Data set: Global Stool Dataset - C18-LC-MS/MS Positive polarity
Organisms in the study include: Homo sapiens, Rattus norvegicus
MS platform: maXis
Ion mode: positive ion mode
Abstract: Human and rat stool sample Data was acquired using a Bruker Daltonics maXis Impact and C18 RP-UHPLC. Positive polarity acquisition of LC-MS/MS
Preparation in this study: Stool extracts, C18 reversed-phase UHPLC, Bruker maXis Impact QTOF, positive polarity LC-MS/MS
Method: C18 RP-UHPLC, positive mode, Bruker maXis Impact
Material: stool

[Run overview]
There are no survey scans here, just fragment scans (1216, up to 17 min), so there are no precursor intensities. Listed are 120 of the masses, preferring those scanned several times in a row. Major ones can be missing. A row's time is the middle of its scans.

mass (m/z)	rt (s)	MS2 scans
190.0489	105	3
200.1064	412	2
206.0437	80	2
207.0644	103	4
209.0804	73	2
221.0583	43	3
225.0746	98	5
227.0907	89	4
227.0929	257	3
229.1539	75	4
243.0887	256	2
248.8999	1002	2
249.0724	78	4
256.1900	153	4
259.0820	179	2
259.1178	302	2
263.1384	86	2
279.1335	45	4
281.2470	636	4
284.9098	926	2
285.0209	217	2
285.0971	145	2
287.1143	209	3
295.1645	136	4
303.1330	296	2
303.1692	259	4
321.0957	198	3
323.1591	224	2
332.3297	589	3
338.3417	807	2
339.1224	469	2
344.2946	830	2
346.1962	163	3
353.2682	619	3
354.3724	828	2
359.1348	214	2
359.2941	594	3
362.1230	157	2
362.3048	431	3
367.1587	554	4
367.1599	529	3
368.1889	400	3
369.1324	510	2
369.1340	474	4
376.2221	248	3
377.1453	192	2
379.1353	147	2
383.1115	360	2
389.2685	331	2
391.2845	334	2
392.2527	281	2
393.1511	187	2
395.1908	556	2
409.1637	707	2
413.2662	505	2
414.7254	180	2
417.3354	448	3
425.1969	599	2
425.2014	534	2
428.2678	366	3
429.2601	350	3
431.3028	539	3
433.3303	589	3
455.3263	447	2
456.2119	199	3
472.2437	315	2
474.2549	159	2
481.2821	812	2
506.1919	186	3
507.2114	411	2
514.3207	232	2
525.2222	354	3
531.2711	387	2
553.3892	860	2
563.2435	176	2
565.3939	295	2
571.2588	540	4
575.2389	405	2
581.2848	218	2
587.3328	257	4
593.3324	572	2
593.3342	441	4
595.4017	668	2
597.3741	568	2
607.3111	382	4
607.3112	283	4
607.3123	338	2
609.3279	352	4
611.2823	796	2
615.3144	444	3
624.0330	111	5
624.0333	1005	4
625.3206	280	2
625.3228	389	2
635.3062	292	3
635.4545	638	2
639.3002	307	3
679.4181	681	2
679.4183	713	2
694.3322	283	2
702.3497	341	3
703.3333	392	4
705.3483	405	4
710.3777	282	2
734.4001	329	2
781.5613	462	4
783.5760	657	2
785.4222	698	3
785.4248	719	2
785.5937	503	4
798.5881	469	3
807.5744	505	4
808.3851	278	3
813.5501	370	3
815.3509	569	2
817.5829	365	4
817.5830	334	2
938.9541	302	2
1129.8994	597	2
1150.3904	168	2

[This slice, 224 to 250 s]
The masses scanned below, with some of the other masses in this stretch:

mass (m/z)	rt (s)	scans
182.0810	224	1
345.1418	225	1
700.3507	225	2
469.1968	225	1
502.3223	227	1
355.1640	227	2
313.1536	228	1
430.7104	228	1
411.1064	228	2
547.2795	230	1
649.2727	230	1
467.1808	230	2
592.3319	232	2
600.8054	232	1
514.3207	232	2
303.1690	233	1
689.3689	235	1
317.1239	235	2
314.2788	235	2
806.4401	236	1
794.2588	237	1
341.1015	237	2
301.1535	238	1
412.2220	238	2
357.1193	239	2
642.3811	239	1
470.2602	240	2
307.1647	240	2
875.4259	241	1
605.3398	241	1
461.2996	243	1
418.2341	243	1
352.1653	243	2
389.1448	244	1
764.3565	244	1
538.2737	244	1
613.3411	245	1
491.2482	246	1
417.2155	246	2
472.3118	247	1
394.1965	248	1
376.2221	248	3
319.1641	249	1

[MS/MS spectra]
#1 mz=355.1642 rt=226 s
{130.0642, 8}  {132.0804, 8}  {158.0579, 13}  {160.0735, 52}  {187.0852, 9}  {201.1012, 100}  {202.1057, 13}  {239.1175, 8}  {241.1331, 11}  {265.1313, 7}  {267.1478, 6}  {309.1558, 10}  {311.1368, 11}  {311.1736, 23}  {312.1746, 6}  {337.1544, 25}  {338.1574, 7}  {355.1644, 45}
The ion is C20H23N2O4+. Estimated probability 0.99.
Annotated peaks: m/z 355.1644 C20H23N2O4+ precursor | m/z 337.1544 C20H21N2O3+ (H2O lost) | m/z 311.1736 C19H23N2O2+ (CO2 lost) | m/z 311.1368 C18H19N2O3+ (C2H4O lost) | m/z 267.1478 C17H19N2O+ (C3H4O3 lost) | m/z 265.1313 C17H17N2O+ (C3H6O3 lost) | m/z 241.1331 C15H17N2O+ | m/z 239.1175 C15H15N2O+ | m/z 201.1012 C12H13N2O+ | m/z 187.0852 C11H11N2O+ | m/z 132.0804 C9H10N+ | m/z 130.0642 C9H8N+

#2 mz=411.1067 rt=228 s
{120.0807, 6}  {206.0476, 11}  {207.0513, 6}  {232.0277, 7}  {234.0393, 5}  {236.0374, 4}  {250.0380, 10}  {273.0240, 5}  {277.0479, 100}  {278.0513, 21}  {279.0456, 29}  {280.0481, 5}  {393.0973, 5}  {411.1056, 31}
Likely formula C17H19ClN4O6 ([M+H]+, ion C17H20ClN4O6+). Estimated probability 0.75.
Annotated peaks: m/z 411.1056 C17H20ClN4O6+ precursor | m/z 277.0479 C12H10ClN4O2+ | m/z 234.0393 C11H8NO5+ | m/z 206.0476 C10H9ClN3+ | m/z 120.0807 C8H10N+
Chance of each structure for C17H19ClN4O6 [M+H]+: CCc1cc2c(cc1Cl)nc1c(=O)[nH]c(=O)nc-1n2CC(O)C(O)C(O)CO: 0.10 | Cc1cc2nc3c(=O)n(Cl)c(=O)nc-3n(CC(O)C(O)C(O)CO)c2cc1C: 0.09 | Cc1cc2c(nc3c(=O)[nH]c(=O)nc-3n2CC(O)C(O)C(O)CO)c(Cl)c1C (in silico): 0.07 | something else: 0.74

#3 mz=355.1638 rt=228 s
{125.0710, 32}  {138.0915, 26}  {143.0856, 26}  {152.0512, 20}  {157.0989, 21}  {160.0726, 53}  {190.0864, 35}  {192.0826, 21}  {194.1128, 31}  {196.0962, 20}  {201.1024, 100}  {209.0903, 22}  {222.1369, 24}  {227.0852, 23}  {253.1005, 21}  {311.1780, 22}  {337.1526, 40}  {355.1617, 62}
The ion is C20H23N2O4+. This scan alone may not settle the call.

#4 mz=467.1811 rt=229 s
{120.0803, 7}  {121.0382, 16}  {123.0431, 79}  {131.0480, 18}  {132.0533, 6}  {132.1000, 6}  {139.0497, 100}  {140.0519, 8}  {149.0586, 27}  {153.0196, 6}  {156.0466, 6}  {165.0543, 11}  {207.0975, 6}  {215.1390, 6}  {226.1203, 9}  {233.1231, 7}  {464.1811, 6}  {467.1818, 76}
Low-mass fragments fit 139.0497 C6H7N2O2+, 120.0803 C8H10N+.

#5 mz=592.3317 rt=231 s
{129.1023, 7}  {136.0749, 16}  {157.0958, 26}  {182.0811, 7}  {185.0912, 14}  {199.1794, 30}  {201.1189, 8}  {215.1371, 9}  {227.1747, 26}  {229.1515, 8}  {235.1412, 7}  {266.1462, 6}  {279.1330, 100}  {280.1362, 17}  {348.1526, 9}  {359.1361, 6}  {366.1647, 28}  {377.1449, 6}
Likely formula C29H45N5O8 ([M+H]+, ion C29H46N5O8+). Estimated probability 0.94.
Annotated peaks: m/z 366.1647 C17H24N3O6+ | m/z 348.1526 C17H22N3O5+ | m/z 279.1330 C14H19N2O4+ | m/z 227.1747 C12H23N2O2+ | m/z 215.1371 C10H19N2O3+ | m/z 199.1794 C11H23N2O+ | m/z 185.0912 C8H13N2O3+ | m/z 182.0811 C9H12NO3+ | m/z 157.0958 C7H13N2O2+ | m/z 136.0749 C8H10NO+ | m/z 129.1023 C6H13N2O+
Chance of each structure for C29H45N5O8 [M+H]+: CCC(C)C(N)C(=O)NC(C(=O)NC(CO)C(=O)N1CCCC1C(=O)NC(Cc1ccc(O)cc1)C(=O)O)C(C)CC (in silico): 0.05 | CC(C)CC(N)C(=O)NC(CC(C)C)C(=O)NC(CO)C(=O)N1CCCC1C(=O)NC(Cc1ccc(O)cc1)C(=O)O (in silico): 0.04 | CCC(C)C(NC(=O)C(N)CC(C)C)C(=O)NC(CO)C(=O)N1CCCC1C(=O)NC(Cc1ccc(O)cc1)C(=O)O (in silico): 0.03 | something else: 0.88

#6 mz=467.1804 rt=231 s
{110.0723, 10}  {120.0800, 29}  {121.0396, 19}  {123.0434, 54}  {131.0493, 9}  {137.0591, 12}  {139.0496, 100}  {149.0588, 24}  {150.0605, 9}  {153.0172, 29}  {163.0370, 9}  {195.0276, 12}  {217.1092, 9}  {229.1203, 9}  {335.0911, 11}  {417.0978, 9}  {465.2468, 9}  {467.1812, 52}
Low-mass fragments fit 139.0496 C6H7N2O2+, 123.0434 C7H7O2+, 120.0800 C8H10N+.

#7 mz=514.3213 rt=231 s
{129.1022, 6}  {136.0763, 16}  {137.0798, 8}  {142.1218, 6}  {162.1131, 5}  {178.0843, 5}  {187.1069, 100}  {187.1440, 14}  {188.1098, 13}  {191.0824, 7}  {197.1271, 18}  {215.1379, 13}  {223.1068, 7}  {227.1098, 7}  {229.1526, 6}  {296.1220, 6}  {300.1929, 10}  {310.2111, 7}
Best ion formula, uncertain: C24H44N5O7+. This scan alone may not settle the call. Estimated probability 0.79.
Annotated peaks: m/z 310.2111 C16H28N3O3+ | m/z 296.1220 C13H18N3O5+ | m/z 229.1526 C11H21N2O3+ | m/z 223.1068 C11H15N2O3+ | m/z 215.1379 C10H19N2O3+ | m/z 197.1271 C10H17N2O2+ | m/z 187.1440 C9H19N2O2+ | m/z 187.1069 C8H15N2O3+ | m/z 142.1218 C8H16NO+ | m/z 129.1022 C6H13N2O+

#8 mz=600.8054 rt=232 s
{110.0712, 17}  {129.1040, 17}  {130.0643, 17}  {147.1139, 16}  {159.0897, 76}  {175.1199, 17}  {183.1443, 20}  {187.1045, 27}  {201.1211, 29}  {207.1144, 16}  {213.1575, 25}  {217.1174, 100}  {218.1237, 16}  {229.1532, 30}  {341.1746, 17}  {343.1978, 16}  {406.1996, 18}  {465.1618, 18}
Low-mass fragments fit 130.0643 C9H8N+.

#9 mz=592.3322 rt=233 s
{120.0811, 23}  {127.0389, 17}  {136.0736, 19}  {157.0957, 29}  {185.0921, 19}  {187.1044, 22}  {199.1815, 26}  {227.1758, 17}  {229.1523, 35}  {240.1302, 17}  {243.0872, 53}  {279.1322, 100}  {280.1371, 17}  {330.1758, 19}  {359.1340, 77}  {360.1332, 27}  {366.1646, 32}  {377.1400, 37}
Best ion formula, uncertain: C29H46N5O8+. Estimated probability 0.54.
Annotated peaks: m/z 366.1646 C17H24N3O6+ | m/z 359.1340 C17H19N4O5+ | m/z 330.1758 C13H24N5O5+ | m/z 279.1322 C14H19N2O4+ | m/z 243.0872 C12H11N4O2+ | m/z 185.0921 C8H13N2O3+ | m/z 157.0957 C7H13N2O2+ | m/z 136.0736 C6H8N4+• | m/z 127.0389 C6H7O3+ | m/z 120.0811 C8H10N+

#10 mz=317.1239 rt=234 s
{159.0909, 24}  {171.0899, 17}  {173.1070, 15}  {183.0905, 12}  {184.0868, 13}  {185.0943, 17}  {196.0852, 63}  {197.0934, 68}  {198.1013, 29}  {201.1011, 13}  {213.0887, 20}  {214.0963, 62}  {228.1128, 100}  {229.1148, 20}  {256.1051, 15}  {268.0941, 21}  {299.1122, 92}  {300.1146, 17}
Likely formula C15H16N4O4 ([M+H]+, ion C15H17N4O4+). Estimated probability 0.96.
Annotated peaks: m/z 299.1122 C15H15N4O3+ (H2O lost) | m/z 268.0941 C14H12N4O2+• | m/z 228.1128 C13H14N3O+ (C2H3NO3 lost) | m/z 214.0963 C12H12N3O+ | m/z 213.0887 C12H11N3O+• | m/z 201.1011 C12H13N2O+ | m/z 198.1013 C12H12N3+ | m/z 197.0934 C12H11N3+• | m/z 196.0852 C12H10N3+ | m/z 185.0943 C13H13O+ | m/z 184.0868 C11H10N3+ | m/z 183.0905 C12H11N2+ | m/z 173.1070 C11H13N2+ | m/z 171.0899 C11H11N2+ | m/z 159.0909 C10H11N2+

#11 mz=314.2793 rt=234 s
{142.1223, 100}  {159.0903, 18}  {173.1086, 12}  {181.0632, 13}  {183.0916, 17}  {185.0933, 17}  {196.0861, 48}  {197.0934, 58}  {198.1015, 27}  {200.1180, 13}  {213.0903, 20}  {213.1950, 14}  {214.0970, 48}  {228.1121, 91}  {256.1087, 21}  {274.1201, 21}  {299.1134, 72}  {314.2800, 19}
The ion is C17H36N3O2+. This scan alone may not settle the call. Much of the strong signal is not assigned to this ion.

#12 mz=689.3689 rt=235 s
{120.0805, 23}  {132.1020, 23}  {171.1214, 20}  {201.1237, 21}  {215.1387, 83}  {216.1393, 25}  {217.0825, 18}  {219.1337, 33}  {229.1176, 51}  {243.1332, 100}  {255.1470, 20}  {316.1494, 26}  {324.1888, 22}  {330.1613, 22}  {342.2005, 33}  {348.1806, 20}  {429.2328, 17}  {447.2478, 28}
Low-mass fragments fit 132.1020 C6H14NO2+, 120.0805 C8H10N+.

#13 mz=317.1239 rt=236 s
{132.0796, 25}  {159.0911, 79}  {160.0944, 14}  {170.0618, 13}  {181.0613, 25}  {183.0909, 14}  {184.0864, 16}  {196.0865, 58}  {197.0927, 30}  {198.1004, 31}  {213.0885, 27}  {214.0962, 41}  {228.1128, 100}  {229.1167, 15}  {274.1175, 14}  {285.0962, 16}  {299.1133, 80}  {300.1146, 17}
Likely formula C15H16N4O4 ([M+H]+, ion C15H17N4O4+). Estimated probability 0.95.
Annotated peaks: m/z 299.1133 C15H15N4O3+ (H2O lost) | m/z 285.0962 C14H13N4O3+ (CH4O lost) | m/z 274.1175 C14H16N3O3+ (HNCO lost) | m/z 228.1128 C13H14N3O+ (C2H3NO3 lost) | m/z 214.0962 C12H12N3O+ | m/z 213.0885 C12H11N3O+• | m/z 196.0865 C12H10N3+ | m/z 184.0864 C11H10N3+ | m/z 183.0909 C12H11N2+ | m/z 159.0911 C10H11N2+ | m/z 132.0796 C9H10N+

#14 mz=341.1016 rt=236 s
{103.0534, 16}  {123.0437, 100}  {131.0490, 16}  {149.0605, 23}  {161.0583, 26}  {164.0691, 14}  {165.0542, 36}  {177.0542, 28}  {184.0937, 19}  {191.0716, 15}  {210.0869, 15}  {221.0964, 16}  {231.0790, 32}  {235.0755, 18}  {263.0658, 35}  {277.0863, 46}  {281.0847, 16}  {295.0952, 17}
Mass differences fit CH2O2 to 295.0952. Low-mass fragments fit 123.0437 C7H7O2+, 103.0534 C8H7+.

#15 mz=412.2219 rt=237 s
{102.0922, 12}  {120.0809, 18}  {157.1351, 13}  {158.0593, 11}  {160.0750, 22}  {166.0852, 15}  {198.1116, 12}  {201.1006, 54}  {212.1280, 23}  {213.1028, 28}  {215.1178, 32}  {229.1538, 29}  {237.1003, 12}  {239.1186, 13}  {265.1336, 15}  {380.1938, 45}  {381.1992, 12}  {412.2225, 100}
Mass differences fit CH4O to 380.1938. Low-mass fragments fit 120.0809 C8H10N+.

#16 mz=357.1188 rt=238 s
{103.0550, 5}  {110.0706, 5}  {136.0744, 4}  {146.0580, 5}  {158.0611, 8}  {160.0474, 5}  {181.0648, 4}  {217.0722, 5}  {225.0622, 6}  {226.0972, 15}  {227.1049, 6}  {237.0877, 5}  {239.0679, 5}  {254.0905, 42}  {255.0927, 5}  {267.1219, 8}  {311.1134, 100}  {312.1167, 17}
Formula candidates: C17H17N4O5+, score 0.62. The first would be C17H16N4O5 as [M+H]+. Under C17H17N4O5+: assigned ions: 311.1134 C16H15N4O3+, 267.1219 C15H15N4O+, 254.0905 C14H12N3O2+, 227.1049 C15H15O2+, 226.0972 C13H12N3O+, 181.0648 C13H9O+, 136.0744 C8H10NO+, 110.0706 C5H8N3+. Mass differences fit CH2O2 to 311.1134.

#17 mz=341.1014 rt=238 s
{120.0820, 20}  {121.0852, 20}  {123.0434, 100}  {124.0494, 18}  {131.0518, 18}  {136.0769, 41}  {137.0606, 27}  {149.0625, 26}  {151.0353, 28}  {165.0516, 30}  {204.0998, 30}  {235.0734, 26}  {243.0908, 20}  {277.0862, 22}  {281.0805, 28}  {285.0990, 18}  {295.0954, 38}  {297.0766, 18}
Mass differences fit CH2O2 to 295.0954, C2H4O2 to 281.0805. Low-mass fragments fit 123.0434 C7H7O2+, 121.0852 C5H13O3+.

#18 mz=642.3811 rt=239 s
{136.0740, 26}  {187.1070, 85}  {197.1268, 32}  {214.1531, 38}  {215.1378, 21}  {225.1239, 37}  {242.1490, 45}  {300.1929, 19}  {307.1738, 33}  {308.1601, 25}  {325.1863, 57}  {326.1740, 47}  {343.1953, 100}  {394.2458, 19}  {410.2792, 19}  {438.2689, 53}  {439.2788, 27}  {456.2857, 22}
Likely formula C29H51N7O9 ([M+H]+, ion C29H52N7O9+). Estimated probability 0.90.
Annotated peaks: m/z 439.2788 C23H39N2O6+ | m/z 394.2458 C21H34N2O5+• | m/z 326.1740 C20H24NO3+ | m/z 325.1863 C15H25N4O4+ | m/z 242.1490 C11H20N3O3+ | m/z 225.1239 C14H15N3+• | m/z 215.1378 C10H19N2O3+ | m/z 214.1531 C10H20N3O2+ | m/z 197.1268 C10H17N2O2+ | m/z 187.1070 C8H15N2O3+ | m/z 136.0740 C6H8N4+•

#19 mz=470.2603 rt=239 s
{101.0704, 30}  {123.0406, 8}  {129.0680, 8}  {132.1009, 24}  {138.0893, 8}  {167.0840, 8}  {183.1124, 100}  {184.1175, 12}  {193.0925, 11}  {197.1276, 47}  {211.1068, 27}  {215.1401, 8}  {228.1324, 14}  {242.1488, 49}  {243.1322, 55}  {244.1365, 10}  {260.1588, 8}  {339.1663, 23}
Likely formula C21H35N5O7 ([M+H]+, ion C21H36N5O7+). Estimated probability 0.84.
Annotated peaks: m/z 260.1588 C11H22N3O4+ | m/z 243.1322 C11H19N2O4+ | m/z 242.1488 C11H20N3O3+ | m/z 228.1324 C10H18N3O3+ | m/z 211.1068 C10H15N2O3+ | m/z 197.1276 C10H17N2O2+ | m/z 193.0925 C5H13N4O4+ | m/z 183.1124 C9H15N2O2+ | m/z 167.0840 C13H11+ | m/z 132.1009 C6H14NO2+ | m/z 101.0704 C4H9N2O+
Chance of each structure for C21H35N5O7 [M+H]+: CC(C)CC(NC(=O)C(CCC(N)=O)NC(=O)C(NC(=O)C1CCC(=O)N1)C(C)C)C(=O)O (in silico): 0.08 | CCC(C)C(NC(=O)C(CCC(N)=O)NC(=O)C(NC(=O)C1CCC(=O)N1)C(C)C)C(=O)O (in silico): 0.07 | something else: 0.85

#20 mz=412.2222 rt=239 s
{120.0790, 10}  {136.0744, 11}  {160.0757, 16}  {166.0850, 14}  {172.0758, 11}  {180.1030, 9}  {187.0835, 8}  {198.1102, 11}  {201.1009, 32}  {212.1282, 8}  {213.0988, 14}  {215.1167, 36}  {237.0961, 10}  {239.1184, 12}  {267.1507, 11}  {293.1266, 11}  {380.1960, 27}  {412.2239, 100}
Mass differences fit CH4O to 380.1960.

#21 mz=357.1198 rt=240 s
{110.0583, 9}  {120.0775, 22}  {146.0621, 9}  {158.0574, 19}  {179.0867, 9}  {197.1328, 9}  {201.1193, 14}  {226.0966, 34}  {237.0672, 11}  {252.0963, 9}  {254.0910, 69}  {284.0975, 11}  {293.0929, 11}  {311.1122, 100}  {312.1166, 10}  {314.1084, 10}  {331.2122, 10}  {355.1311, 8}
Best ion formula, uncertain: C20H18N2NaO3+. This ion alone may not settle the call.

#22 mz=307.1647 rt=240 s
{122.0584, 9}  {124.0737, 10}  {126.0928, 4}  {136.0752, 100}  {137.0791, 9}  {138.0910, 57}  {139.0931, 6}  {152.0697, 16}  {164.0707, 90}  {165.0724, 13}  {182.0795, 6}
The ion is C16H23N2O4+. This scan alone may not settle the call. Estimated probability 0.97.
Annotated peaks: m/z 182.0795 C9H12NO3+ | m/z 164.0707 C9H10NO2+ | m/z 152.0697 C8H10NO2+ | m/z 138.0910 C8H12NO+ | m/z 136.0752 C8H10NO+

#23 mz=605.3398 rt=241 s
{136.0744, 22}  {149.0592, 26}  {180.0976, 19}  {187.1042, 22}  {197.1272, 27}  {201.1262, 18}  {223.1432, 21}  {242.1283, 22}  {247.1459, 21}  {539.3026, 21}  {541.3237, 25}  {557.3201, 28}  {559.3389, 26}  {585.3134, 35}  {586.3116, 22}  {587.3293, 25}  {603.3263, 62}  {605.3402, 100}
Formula candidates: C32H49N2O9+, score 0.15. Mass differences fit H2O to 587.3293, CH2O2 + H2O to 541.3237.

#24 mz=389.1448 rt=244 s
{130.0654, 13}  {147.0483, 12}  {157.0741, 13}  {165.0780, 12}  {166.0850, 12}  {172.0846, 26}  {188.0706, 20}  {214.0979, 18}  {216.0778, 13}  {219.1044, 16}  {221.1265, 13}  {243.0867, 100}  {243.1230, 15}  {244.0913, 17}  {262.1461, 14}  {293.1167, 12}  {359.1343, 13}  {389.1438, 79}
Best ion formula, uncertain: C18H21N4O6+. Estimated probability 0.56.
Annotated peaks: m/z 389.1438 C18H21N4O6+ precursor | m/z 359.1343 C17H19N4O5+ (CH2O lost) | m/z 243.1230 C13H15N4O+ | m/z 243.0867 C12H11N4O2+ | m/z 221.1265 C12H17N2O2+ | m/z 216.0778 C13H12O3+• | m/z 214.0979 C14H14O2+• | m/z 188.0706 C11H10NO2+ | m/z 166.0850 C9H12NO2+ | m/z 165.0780 C9H11NO2+• | m/z 130.0654 C9H8N+
Chance of each structure: Cc1cc2nc3c(=O)[nH]c(=O)nc-3n(CC(O)C(O)C(O)C=CO)c2cc1C as [M+H]+ (in silico): 0.10 | Galactoflavin, Cc1cc2nc3c(=O)[nH]c(=O)nc-3n(CC(O)C(O)C(O)C(O)CO)c2cc1C as [M+H-H2O]+: 0.06 | Cc1cc2nc3c(=O)[nH]c(=O)nc-3n(CC(O)C3OCOC3CO)c2cc1C as [M+H]+: 0.03 | something else: 0.81

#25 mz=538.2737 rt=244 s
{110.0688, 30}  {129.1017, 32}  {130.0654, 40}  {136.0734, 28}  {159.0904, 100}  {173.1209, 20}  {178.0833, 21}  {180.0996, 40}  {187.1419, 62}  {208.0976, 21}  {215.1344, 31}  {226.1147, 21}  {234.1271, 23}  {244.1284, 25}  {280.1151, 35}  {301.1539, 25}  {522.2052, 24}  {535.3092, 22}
Low-mass fragments fit 159.0904 C10H11N2+, 129.1017 C6H13N2O+.

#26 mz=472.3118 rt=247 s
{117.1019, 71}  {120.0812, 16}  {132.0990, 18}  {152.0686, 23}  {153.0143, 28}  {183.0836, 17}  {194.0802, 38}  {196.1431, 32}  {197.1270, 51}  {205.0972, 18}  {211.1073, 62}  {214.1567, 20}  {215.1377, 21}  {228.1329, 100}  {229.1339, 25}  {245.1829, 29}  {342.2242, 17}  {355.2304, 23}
Best ion formula, uncertain: C22H42N5O6+. Estimated probability 0.52.
Annotated peaks: m/z 228.1329 C10H18N3O3+ | m/z 215.1377 C10H19N2O3+ | m/z 211.1073 C10H15N2O3+ | m/z 205.0972 C11H13N2O2+ | m/z 197.1270 C10H17N2O2+ | m/z 196.1431 C10H18N3O+ | m/z 194.0802 C10H12NO3+ | m/z 153.0143 C2H5N2O6+ | m/z 152.0686 C6H8N4O+• | m/z 120.0812 C8H10N+ | m/z 117.1019 C5H13N2O+

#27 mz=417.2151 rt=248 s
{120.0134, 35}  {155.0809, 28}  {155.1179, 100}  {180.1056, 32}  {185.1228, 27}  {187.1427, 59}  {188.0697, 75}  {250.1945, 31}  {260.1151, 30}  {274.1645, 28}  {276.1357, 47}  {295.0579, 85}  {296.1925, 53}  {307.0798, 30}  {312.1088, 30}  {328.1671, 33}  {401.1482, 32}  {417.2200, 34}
Low-mass fragments fit 155.1179 C8H15N2O+, 155.0809 C7H11N2O2+.

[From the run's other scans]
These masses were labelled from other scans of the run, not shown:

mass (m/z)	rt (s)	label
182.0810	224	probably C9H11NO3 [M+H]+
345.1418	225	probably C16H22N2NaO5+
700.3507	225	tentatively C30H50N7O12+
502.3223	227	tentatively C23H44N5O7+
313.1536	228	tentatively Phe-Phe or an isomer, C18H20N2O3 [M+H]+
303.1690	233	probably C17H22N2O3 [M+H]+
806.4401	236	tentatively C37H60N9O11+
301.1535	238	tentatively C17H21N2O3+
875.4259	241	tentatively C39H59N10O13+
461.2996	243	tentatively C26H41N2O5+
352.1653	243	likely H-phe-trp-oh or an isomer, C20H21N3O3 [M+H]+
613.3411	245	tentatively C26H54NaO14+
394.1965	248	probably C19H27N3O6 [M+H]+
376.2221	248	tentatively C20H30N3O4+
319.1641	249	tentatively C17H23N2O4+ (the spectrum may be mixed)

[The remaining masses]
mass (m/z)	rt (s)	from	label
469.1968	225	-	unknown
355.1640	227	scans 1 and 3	C20H23N2O4+
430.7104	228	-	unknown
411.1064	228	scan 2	probably C17H19ClN4O6 [M+H]+
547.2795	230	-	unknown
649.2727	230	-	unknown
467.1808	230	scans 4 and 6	unknown
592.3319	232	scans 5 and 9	probably C29H45N5O8 [M+H]+
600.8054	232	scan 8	unknown
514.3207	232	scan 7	tentatively C24H44N5O7+
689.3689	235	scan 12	unknown
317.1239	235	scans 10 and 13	probably C15H16N4O4 [M+H]+
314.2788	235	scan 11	probably C17H36N3O2+ (the spectrum may be mixed)
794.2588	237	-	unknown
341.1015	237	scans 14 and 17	unknown
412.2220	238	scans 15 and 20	unknown
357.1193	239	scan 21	tentatively C20H18N2NaO3+
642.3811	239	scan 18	probably C29H51N7O9 [M+H]+
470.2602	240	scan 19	probably C21H35N5O7 [M+H]+
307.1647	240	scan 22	probably C16H23N2O4+
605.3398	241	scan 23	unknown
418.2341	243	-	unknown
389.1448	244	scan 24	tentatively C18H21N4O6+
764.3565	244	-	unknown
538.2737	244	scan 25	unknown
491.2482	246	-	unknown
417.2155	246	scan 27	unknown
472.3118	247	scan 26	tentatively C22H42N5O6+